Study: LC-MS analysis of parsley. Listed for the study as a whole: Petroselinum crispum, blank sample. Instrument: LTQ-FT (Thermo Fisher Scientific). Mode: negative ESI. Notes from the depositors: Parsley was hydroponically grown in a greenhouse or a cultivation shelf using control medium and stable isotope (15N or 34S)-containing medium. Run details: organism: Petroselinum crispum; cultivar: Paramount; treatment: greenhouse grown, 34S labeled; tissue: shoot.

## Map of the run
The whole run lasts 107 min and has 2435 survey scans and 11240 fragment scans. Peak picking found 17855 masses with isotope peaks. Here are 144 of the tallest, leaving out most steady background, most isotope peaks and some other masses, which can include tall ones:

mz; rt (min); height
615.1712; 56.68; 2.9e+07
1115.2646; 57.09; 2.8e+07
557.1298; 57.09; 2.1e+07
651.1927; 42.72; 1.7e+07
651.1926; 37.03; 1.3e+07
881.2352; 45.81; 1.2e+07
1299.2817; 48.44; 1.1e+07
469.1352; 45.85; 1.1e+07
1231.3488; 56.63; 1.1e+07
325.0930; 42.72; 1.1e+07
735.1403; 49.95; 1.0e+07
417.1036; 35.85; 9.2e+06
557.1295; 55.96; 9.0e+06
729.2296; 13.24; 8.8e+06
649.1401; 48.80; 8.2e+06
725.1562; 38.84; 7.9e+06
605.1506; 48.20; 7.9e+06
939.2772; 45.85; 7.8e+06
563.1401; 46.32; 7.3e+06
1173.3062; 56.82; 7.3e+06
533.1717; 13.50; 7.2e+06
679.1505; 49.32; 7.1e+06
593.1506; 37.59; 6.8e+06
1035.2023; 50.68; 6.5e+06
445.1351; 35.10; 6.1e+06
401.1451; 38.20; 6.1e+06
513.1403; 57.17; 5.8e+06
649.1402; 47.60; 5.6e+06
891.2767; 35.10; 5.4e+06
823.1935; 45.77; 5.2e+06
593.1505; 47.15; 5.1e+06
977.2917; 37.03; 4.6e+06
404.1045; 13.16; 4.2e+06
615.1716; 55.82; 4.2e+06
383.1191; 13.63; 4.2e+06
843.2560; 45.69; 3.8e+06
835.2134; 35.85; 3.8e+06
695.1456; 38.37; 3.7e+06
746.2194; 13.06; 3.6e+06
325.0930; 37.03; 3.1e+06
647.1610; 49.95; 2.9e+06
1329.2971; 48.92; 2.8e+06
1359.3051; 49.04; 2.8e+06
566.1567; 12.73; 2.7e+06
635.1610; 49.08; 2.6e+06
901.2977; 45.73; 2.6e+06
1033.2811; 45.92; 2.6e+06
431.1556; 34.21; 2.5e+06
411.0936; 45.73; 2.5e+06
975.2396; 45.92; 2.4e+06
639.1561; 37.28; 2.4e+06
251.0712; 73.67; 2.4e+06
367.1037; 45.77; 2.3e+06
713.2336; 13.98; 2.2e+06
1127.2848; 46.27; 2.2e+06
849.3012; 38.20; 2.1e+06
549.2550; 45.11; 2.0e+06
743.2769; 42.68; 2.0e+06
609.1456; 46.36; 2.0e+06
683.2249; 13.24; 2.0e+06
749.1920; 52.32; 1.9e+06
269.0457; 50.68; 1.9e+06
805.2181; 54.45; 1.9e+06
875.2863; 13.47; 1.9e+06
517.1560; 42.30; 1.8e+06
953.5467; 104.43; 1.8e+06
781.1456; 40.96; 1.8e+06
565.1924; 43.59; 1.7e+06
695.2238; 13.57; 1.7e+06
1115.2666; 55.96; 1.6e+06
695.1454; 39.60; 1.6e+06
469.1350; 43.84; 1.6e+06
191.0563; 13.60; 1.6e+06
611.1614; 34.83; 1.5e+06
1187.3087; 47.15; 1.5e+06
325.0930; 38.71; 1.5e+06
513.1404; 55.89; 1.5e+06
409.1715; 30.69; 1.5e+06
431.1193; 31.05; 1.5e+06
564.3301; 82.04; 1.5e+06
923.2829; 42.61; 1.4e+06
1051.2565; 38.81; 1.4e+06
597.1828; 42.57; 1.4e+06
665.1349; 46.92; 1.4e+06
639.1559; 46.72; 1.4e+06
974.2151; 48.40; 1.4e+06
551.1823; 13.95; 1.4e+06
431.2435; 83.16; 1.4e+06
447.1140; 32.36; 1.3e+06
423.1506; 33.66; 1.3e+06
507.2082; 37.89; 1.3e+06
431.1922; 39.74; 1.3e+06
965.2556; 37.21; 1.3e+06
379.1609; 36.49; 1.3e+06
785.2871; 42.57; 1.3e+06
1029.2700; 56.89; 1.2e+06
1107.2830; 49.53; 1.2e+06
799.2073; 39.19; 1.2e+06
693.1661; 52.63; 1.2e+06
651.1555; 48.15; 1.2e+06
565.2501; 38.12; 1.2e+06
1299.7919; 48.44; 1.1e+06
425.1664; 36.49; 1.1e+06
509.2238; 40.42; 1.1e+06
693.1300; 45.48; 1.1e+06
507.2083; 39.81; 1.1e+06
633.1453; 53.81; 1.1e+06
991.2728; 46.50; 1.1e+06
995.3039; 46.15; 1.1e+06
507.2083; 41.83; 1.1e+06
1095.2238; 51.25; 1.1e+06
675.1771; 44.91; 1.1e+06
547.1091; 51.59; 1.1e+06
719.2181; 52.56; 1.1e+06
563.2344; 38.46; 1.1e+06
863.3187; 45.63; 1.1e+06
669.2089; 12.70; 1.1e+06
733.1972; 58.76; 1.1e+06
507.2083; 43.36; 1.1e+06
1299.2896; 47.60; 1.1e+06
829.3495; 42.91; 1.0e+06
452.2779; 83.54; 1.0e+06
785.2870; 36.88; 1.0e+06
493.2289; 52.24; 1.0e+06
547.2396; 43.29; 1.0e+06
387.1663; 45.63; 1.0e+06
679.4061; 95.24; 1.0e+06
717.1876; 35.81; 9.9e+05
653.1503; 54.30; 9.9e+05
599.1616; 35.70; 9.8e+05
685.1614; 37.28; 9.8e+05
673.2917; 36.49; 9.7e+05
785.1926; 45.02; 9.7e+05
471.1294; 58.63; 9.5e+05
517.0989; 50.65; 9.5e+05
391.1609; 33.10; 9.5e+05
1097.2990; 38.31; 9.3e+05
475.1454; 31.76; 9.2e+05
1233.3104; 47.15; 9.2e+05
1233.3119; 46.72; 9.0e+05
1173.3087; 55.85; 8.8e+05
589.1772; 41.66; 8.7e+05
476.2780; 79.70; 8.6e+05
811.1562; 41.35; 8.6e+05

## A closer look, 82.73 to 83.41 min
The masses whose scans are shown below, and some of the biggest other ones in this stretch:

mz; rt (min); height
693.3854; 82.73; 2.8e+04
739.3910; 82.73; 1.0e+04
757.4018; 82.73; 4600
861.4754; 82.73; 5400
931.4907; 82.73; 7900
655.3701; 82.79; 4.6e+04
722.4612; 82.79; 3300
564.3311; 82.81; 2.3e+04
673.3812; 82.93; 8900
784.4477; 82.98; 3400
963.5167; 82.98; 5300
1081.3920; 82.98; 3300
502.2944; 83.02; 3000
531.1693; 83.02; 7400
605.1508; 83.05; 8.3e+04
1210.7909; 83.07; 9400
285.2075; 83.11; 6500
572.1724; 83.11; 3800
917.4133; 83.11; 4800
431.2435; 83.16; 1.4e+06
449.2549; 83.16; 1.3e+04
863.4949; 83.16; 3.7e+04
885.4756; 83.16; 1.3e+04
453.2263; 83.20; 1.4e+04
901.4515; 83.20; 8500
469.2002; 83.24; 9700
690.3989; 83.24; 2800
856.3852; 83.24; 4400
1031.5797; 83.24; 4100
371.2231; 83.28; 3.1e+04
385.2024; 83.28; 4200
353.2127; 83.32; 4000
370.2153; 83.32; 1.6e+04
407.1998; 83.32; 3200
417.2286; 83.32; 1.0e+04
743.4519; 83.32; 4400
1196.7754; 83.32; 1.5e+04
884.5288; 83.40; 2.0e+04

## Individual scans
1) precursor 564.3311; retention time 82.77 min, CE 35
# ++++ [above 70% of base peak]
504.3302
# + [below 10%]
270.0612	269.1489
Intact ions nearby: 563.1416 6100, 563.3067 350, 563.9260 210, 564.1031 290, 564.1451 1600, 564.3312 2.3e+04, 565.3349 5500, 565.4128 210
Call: The ion is C27H51NO9P-. A better scan would help confirm this.

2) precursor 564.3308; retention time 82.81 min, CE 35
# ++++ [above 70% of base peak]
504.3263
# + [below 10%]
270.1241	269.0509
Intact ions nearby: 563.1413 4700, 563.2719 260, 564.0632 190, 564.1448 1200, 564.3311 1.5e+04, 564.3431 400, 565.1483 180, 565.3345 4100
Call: The ion is C27H51NO9P-. A better scan would help confirm this.

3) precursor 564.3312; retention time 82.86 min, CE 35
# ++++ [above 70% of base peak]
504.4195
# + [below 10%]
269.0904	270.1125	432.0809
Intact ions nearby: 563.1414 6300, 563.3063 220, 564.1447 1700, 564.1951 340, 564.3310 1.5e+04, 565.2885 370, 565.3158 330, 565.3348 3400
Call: Tentative composition C27H51NO9P-. Much of the strong signal is not assigned to this ion.

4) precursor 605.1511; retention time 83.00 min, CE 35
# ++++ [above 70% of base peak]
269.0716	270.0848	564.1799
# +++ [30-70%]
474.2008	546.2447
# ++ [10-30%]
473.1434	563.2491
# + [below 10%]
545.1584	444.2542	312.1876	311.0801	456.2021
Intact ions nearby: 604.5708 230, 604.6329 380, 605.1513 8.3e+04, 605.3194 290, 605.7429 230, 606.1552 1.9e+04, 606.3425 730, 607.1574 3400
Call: The ion is C28H29O15-. A better scan would help confirm this. Much of the strong signal is not assigned to this ion.

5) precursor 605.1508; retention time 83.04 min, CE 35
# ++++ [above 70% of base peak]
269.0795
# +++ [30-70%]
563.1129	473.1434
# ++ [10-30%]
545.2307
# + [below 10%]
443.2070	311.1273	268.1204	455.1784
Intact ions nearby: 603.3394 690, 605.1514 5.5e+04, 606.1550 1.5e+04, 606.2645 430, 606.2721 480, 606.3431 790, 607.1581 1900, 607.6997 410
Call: Tentative composition C28H29O15-. A better scan would help confirm this.

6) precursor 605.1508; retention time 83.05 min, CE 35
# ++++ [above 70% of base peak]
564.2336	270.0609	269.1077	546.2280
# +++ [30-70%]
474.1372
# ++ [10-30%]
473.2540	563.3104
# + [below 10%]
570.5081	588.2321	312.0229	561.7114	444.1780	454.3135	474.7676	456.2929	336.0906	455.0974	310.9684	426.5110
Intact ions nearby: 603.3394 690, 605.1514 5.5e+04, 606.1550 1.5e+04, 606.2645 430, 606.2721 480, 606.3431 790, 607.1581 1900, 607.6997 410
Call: Tentative composition C28H29O15-. A better scan would help confirm this. Much of the strong signal is not assigned to this ion.

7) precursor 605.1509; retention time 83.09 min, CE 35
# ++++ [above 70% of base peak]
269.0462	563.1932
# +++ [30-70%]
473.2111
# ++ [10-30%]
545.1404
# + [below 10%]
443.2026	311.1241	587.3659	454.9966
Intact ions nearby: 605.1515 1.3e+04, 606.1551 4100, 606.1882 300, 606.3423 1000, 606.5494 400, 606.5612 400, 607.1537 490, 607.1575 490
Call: Tentative composition C28H29O15-. Much of the strong signal is not assigned to this ion.

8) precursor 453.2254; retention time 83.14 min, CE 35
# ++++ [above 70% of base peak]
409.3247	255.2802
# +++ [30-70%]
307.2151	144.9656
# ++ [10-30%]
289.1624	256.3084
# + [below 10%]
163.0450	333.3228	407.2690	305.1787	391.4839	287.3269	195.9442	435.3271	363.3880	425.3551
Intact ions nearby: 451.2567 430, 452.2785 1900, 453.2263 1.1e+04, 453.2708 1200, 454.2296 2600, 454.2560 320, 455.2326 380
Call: Tentative composition C25H34NaO6-. This ion alone may not settle the call. Much of the strong signal is not assigned to this ion.

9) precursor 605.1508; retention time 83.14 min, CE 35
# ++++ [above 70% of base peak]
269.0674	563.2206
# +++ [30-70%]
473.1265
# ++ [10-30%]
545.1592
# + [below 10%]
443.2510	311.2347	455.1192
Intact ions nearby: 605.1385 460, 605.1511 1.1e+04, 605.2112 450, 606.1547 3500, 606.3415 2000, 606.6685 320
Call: Tentative composition C28H29O15-.

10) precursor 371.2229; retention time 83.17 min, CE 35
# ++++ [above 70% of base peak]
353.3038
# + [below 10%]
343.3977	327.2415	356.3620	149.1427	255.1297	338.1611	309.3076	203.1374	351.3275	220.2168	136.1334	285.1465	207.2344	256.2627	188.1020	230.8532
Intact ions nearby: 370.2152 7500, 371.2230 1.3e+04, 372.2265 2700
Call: Tentative composition C23H31O4-. A better scan would help confirm this. Much of the strong signal is not assigned to this ion.

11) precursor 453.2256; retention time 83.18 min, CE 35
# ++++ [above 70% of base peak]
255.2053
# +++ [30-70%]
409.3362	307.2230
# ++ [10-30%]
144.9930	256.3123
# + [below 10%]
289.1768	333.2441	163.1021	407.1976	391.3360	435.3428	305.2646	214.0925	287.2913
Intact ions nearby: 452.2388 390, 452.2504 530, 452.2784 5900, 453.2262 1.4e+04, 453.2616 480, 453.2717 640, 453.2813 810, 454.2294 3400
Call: Elutes with scan 10, and together they fit one molecule, C23H32O4, as [M-H]- there and [M-H+CH3COONa]- here. So this ion is probably C25H34NaO6-.

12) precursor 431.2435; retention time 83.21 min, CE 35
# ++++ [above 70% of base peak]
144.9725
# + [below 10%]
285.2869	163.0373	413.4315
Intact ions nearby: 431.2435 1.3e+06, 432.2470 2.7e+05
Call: Tentative composition C25H35O6-. A better scan would help confirm this. Much of the strong signal is not assigned to this ion.

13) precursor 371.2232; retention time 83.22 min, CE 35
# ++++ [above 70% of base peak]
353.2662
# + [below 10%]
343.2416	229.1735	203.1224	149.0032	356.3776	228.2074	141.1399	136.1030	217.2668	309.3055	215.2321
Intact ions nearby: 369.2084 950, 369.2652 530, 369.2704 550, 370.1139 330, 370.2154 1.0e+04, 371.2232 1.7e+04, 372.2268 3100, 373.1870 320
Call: Tentative composition C23H31O4-. A better scan would help confirm this. Much of the strong signal is not assigned to this ion.

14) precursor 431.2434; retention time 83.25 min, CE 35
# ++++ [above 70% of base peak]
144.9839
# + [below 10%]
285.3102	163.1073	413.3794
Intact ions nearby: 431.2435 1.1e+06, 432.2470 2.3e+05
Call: Tentative composition C25H35O6-. A better scan would help confirm this. Much of the strong signal is not assigned to this ion.

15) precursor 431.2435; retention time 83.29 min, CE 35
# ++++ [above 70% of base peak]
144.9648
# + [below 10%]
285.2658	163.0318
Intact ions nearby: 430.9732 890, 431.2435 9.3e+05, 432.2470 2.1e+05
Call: Tentative composition C25H35O6-. A better scan would help confirm this. Much of the strong signal is not assigned to this ion.

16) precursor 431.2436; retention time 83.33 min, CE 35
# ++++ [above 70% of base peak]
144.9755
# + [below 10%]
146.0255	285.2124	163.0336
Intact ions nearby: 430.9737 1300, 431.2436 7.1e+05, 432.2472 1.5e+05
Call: Tentative composition C25H35O6-. A better scan would help confirm this. Much of the strong signal is not assigned to this ion.

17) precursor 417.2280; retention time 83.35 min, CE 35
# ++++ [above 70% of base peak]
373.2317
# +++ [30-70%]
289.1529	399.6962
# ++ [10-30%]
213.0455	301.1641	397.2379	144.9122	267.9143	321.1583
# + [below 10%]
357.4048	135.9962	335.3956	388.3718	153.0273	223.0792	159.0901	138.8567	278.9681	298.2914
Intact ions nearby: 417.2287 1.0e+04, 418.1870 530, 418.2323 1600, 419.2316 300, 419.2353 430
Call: Elutes with scan 10, and together they fit one molecule, C23H32O4, as [M-H]- there and [M+HCOO]- here. So this ion is probably C24H33O6-.

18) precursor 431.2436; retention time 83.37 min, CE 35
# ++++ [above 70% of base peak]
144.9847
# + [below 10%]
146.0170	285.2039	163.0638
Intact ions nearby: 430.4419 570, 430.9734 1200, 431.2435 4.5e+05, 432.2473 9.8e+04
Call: Tentative composition C25H35O6-. A better scan would help confirm this. Much of the strong signal is not assigned to this ion.

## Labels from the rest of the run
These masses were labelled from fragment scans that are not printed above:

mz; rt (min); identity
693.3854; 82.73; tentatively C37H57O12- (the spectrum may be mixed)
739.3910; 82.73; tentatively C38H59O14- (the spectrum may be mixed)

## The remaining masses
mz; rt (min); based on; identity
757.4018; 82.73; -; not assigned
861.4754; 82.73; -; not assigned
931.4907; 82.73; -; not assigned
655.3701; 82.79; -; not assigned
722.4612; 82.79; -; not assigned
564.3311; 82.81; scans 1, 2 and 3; probably C27H51NO9P-
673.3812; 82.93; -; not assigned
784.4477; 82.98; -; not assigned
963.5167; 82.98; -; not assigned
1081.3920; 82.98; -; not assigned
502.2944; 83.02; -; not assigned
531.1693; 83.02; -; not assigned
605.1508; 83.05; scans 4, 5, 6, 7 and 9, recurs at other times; probably C28H29O15- (the spectrum may be mixed) (perhaps background, or a peak's tail)
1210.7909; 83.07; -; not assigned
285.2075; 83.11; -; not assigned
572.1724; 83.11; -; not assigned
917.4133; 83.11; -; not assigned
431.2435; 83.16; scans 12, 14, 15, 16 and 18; tentatively C25H35O6- (the spectrum may be mixed)
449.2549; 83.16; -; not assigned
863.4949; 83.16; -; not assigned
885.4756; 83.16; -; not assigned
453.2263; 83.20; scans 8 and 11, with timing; probably [M-H+CH3COONa]- of the molecule that gives 371.2231 (tentatively C23H32O4)
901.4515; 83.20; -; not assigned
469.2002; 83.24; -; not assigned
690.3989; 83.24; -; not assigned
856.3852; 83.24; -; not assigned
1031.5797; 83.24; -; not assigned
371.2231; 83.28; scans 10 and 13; tentatively C23H31O4- (the spectrum may be mixed), which with 417.2286, 407.1998, 453.2263 and 743.4519 fits [M-H]- of C23H32O4
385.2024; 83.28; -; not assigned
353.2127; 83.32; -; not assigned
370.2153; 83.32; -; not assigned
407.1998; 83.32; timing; probably [M+Cl]- of the molecule that gives 371.2231 (tentatively C23H32O4)
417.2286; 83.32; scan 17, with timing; probably [M+HCOO]- of the molecule that gives 371.2231 (tentatively C23H32O4)
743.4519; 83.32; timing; probably [2M-H]- of the molecule that gives 371.2231 (tentatively C23H32O4)
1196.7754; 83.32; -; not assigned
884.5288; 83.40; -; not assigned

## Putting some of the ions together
- At 83.28 min, 5 masses probably come from one molecule, C23H32O4: 371.2231 [M-H]-, 417.2286 [M+HCOO]-, 407.1998 [M+Cl]-, 453.2263 [M-H+CH3COONa]- and 743.4519 [2M-H]-.